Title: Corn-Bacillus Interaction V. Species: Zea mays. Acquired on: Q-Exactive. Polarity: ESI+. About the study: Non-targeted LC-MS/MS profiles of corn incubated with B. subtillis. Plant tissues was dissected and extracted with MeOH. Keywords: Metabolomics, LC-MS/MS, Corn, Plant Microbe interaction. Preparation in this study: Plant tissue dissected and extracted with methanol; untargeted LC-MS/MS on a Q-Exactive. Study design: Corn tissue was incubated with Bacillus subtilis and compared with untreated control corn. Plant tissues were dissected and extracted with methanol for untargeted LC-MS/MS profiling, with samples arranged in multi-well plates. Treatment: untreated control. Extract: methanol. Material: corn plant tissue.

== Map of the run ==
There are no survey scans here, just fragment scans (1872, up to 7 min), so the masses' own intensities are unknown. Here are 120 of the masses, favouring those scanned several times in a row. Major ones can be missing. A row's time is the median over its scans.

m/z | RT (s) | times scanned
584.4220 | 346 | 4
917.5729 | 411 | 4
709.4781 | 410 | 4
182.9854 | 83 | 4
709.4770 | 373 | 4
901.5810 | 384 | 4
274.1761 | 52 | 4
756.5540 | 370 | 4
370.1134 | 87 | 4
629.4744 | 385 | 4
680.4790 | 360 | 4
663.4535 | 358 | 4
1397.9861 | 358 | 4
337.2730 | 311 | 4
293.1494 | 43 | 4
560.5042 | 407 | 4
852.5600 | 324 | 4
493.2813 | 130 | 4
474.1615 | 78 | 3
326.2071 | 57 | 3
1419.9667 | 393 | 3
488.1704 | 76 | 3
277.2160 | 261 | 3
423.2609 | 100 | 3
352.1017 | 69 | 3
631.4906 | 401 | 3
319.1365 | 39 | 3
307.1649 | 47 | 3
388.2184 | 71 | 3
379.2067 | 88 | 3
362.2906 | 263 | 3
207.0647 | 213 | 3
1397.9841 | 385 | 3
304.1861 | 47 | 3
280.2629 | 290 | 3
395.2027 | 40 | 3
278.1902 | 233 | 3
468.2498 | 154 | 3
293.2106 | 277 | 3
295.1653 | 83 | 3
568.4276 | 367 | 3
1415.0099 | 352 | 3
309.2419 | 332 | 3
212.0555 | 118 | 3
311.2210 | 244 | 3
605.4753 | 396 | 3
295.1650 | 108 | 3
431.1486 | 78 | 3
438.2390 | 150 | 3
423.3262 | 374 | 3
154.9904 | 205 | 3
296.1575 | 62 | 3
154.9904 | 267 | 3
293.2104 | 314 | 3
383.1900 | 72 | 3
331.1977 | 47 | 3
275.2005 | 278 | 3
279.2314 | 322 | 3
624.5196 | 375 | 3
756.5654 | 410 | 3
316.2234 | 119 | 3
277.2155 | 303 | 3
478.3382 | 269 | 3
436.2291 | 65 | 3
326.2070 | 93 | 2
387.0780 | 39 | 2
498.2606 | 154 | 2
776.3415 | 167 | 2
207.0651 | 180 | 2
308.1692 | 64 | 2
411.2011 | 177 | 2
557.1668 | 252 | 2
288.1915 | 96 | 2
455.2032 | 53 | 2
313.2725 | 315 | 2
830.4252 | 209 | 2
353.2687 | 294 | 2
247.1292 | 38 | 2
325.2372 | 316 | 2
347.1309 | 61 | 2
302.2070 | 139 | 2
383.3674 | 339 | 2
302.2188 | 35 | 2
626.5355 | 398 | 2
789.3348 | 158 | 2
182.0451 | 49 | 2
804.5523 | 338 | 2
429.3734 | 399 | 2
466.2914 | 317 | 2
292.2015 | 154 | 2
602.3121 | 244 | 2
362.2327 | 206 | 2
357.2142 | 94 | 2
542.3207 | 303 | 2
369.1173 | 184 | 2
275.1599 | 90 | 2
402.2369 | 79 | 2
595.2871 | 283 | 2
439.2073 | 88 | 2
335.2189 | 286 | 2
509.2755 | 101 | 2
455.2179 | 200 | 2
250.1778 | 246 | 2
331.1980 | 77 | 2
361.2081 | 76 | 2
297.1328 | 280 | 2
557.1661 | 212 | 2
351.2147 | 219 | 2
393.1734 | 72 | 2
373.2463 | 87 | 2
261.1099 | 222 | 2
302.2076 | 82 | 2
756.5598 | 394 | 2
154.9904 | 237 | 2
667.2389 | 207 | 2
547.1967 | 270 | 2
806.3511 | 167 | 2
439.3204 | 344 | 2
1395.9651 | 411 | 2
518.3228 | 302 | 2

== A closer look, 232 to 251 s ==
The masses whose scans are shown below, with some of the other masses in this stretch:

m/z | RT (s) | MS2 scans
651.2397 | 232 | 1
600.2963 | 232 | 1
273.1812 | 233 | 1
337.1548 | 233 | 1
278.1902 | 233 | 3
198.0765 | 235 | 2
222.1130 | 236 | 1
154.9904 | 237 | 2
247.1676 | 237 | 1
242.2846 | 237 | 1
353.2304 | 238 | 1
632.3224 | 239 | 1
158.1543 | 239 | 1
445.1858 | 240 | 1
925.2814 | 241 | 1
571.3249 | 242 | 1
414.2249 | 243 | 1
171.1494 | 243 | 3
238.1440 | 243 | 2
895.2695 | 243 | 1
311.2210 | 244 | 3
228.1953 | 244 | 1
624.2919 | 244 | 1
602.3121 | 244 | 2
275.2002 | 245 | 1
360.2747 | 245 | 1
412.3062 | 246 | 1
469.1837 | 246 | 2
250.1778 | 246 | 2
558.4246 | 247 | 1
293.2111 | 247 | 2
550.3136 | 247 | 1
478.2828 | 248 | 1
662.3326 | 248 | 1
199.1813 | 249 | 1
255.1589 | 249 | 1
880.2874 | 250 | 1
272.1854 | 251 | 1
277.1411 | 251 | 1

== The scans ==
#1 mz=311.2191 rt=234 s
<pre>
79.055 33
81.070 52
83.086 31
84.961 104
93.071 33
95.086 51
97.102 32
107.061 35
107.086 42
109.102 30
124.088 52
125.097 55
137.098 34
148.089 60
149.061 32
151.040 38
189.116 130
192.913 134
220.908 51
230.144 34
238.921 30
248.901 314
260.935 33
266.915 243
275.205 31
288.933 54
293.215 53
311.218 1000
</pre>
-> Composition C16H32NaO4+; not identified further. This ion alone may not settle the call.

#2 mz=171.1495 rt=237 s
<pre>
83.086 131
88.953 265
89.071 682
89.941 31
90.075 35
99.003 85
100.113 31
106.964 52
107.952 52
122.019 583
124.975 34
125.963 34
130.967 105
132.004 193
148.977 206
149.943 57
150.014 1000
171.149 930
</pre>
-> Ion formula probably C9H19N2O+. The call may need more than this one scan. Much of the strong signal is not assigned to this ion.

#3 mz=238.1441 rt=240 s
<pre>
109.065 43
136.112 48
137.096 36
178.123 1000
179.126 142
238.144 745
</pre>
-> C13H20NO3+; most likely C13H19NO3 as [M+H]+. No structure assigned. (p = 0.77).
Peaks: 109.065 = C7H9O+ loss of C6H11NO2; 136.112 = C9H14N+ loss of C4H6O3; 178.123 = C11H16NO+ loss of C2H4O2; 238.144 = C13H20NO3+ precursor

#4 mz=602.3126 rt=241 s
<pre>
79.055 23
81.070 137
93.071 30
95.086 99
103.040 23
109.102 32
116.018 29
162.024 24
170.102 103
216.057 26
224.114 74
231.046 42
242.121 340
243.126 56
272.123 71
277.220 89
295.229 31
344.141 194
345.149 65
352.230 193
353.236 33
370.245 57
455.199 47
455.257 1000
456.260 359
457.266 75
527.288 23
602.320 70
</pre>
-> Ion formula probably C28H48N3O9S+. This ion alone may not settle the call. (p = 0.52).
Peaks: 81.070 = C6H9+; 95.086 = C7H11+; 224.114 = C8H18NO6+; 242.121 = C12H20NO2S+; 277.220 = C15H33O2S+; 344.141 = C15H24N2O5S+•; 345.149 = C15H25N2O5S+; 352.230 = C20H34NO2S+; 370.245 = C16H36NO8+; 455.199 = C25H31N2O4S+

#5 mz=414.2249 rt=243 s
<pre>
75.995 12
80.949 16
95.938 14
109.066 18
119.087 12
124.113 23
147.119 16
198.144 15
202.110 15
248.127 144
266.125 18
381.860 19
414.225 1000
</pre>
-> Ion formula probably C22H33NNaO5+. A better scan would help confirm this. (p = 0.72).
Peaks: 109.066 = C7H9O+; 414.225 = C22H33NNaO5+ precursor
Possible structures for C22H33NO5 [M+Na]+ (probability): O=C(CC1CCC2(CC1)OOC1(O2)C2CC3CC(C2)CC1C3)N1CCOCC1 8%; O=C(CC1CCCC2(C1)OOC1(O2)C2CC3CC(C2)CC1C3)N1CCOCC1 3%; none of these 89%

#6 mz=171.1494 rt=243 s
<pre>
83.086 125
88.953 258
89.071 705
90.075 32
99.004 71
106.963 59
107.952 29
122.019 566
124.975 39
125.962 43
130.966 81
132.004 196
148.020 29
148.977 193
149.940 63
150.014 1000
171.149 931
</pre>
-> Ion formula probably C9H19N2O+. The call may need more than this one scan. Much of the strong signal is not assigned to this ion.

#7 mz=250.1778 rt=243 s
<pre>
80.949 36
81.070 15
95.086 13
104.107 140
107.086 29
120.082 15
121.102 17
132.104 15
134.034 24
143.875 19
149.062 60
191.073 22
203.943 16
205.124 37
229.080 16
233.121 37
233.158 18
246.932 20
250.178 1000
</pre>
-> Composition C13H25NNaO2+; not identified further. This ion alone may not settle the call.

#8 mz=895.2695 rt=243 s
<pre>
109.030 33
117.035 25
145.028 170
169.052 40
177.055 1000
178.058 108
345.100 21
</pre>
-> Ion formula probably C44H47O20+. (p = 0.53).
Peaks: 145.028 = C9H5O2+; 177.055 = C10H9O3+

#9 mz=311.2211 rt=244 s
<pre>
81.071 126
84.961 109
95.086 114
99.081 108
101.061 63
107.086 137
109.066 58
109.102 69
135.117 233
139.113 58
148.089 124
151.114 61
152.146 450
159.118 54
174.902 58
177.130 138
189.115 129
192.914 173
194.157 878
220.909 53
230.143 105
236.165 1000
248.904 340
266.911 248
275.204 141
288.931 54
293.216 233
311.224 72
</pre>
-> Composition C18H31O4+; not identified further. A better scan would help confirm this. Much of the strong signal is not assigned to this ion.

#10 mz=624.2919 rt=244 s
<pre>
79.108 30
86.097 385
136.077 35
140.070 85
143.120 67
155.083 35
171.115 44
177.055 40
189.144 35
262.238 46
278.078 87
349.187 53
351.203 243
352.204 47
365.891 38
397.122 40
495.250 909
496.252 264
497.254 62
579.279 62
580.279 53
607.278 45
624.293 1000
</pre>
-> Ion formula probably C28H47N3NaO9S+. (p = 0.80). Likely class: Carboxylic acids and derivatives. A better scan would help confirm this.
Peaks: 86.097 = C5H12N+; 140.070 = C7H10NO2+; 177.055 = C10H9O3+; 262.238 = C14H32NO3+; 495.250 = C23H40N2NaO6S+ loss of C5H7NO3; 624.293 = C28H47N3NaO9S+ precursor

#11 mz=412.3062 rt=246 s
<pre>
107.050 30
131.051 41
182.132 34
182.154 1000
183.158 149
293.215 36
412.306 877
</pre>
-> Tentative formulas, best first: C23H42NO5+, score 0.52.

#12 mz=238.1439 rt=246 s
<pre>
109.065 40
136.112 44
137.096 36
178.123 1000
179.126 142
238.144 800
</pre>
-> C13H20NO3+; most likely C13H19NO3 as [M+H]+. No structure assigned. (p = 0.77).
Peaks: 136.112 = C9H14N+ loss of C4H6O3; 178.123 = C11H16NO+ loss of C2H4O2; 238.144 = C13H20NO3+ precursor

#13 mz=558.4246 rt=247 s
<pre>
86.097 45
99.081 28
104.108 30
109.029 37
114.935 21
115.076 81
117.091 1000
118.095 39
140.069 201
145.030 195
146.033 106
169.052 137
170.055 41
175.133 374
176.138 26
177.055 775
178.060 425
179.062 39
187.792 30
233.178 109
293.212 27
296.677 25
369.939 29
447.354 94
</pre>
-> [M+NH4]+ of C27H56O10; best candidate, uncertain: PPG (9), CC(O)COC(C)COC(C)COC(C)COC(C)COC(C)COC(C)COC(C)COC(C)CO. (p = 0.52).
Peaks: 115.076 = C6H11O2+; 117.091 = C6H13O2+; 175.133 = C9H19O3+; 177.055 = C10H9O3+; 233.178 = C15H23NO+•
Possible structures for C27H56O10 [M+NH4]+ (probability): PPG (9), CC(O)COC(C)COC(C)COC(C)COC(C)COC(C)COC(C)COC(C)COC(C)CO 52%; none of these 48%

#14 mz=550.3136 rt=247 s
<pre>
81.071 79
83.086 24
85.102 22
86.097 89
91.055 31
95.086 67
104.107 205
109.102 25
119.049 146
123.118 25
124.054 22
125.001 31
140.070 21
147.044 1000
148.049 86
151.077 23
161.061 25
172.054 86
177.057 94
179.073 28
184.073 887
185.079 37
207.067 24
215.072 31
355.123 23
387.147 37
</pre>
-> Ion formula probably C26H49NO9P+. (p = 0.84). Likely class: Glycerophospholipids. A better scan would help confirm this.
Peaks: 81.071 = C6H9+; 86.097 = C5H12N+; 95.086 = C7H11+; 104.107 = C5H14NO+; 119.049 = C8H7O+; 147.044 = C9H7O2+; 184.073 = C5H15NO4P+

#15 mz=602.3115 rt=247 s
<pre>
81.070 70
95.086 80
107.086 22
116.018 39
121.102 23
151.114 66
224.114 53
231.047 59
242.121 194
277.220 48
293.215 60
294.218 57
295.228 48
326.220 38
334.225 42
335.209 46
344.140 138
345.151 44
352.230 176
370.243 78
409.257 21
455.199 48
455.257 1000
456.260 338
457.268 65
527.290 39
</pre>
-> Small ions: 95.086 C7H11+, 81.070 C6H9+.

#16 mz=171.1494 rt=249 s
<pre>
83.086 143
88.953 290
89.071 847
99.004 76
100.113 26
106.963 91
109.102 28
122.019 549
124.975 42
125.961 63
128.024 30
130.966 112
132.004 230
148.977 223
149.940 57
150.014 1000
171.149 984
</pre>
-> Ion formula probably C9H19N2O+. May be an in-source fragment. Much of the strong signal is not assigned to this ion.

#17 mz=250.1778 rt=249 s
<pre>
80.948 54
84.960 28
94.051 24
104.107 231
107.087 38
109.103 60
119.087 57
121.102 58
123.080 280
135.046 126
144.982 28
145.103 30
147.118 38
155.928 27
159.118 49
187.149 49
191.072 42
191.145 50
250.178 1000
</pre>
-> Tentatively 13-aminotridec-8-enoic acid, NCCCCC=CCCCCCCC(=O)O or a related isomer (C13H25NO2, [M+Na]+). (p = 0.62). Likely class: Fatty Acyls. This ion alone may not settle the call.
Peaks: 104.107 = C5H14NO+ loss of C8H11NaO; 107.087 = C8H11+; 119.087 = C9H11+; 121.102 = C9H13+; 123.080 = C8H11O+; 250.178 = C13H25NNaO2+ precursor

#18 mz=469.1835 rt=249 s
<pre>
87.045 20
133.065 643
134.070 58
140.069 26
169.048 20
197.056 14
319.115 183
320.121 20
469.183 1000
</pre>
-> Ion formula probably C24H30NaO8+. (p = 0.54).
Peaks: 133.065 = C9H9O+; 319.115 = C15H20NaO6+ loss of C9H10O2; 469.183 = C24H30NaO8+ precursor

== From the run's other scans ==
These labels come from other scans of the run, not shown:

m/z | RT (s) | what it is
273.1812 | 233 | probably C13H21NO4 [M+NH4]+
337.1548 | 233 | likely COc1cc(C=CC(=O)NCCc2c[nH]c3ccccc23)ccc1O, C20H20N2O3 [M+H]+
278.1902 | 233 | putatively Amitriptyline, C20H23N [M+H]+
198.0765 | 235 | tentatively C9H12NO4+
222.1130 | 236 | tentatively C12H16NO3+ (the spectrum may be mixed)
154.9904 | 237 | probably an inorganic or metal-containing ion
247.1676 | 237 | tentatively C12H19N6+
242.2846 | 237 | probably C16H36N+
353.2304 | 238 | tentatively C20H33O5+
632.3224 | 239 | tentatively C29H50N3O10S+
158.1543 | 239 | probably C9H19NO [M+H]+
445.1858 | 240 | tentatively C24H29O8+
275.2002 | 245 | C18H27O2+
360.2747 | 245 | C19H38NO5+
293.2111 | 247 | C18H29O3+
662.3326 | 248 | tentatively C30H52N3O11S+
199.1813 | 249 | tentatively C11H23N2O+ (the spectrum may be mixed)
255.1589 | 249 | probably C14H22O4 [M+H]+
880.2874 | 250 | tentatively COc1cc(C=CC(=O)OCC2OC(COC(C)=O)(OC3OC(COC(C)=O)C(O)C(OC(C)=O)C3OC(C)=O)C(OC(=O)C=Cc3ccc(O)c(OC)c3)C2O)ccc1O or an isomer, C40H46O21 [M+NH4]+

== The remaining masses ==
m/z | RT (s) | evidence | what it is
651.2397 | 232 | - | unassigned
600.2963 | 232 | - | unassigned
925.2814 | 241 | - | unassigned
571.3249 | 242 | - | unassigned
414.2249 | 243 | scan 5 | tentatively C22H33NNaO5+
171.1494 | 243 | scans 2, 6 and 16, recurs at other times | tentatively C9H19N2O+ (the spectrum may be mixed) (perhaps background, or a peak's tail)
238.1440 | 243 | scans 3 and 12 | probably C13H19NO3 [M+H]+
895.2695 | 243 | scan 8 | tentatively C44H47O20+
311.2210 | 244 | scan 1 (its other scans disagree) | probably C16H32NaO4+
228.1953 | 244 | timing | probably [M+H]+ of the molecule that gives 250.1778 (tentatively 13-aminotridec-8-enoic acid or an isomer)
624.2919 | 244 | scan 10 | tentatively C28H47N3NaO9S+
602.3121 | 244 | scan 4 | tentatively C28H48N3O9S+
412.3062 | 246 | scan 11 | unassigned
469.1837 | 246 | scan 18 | tentatively C24H30NaO8+
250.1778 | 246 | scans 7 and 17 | tentatively 13-aminotridec-8-enoic acid or an isomer, C13H25NO2 [M+Na]+
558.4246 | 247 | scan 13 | tentatively PPG (9), C27H56O10 [M+NH4]+, usually a lab contaminant
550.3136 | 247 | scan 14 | tentatively C26H49NO9P+
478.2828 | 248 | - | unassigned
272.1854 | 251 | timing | probably [M+NH4]+ of the molecule that gives 255.1589 (C14H22O4)
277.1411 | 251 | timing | probably [M+Na]+ of the molecule that gives 255.1589 (C14H22O4)

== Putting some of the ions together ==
- At 246 s, 2 masses probably come from one molecule, tentatively 13-aminotridec-8-enoic acid or an isomer (C13H25NO2): 250.1778 [M+Na]+ and 228.1953 [M+H]+.
- At 249 s, 3 masses probably come from one molecule, C14H22O4: 255.1589 [M+H]+, 277.1411 [M+Na]+ and 272.1854 [M+NH4]+.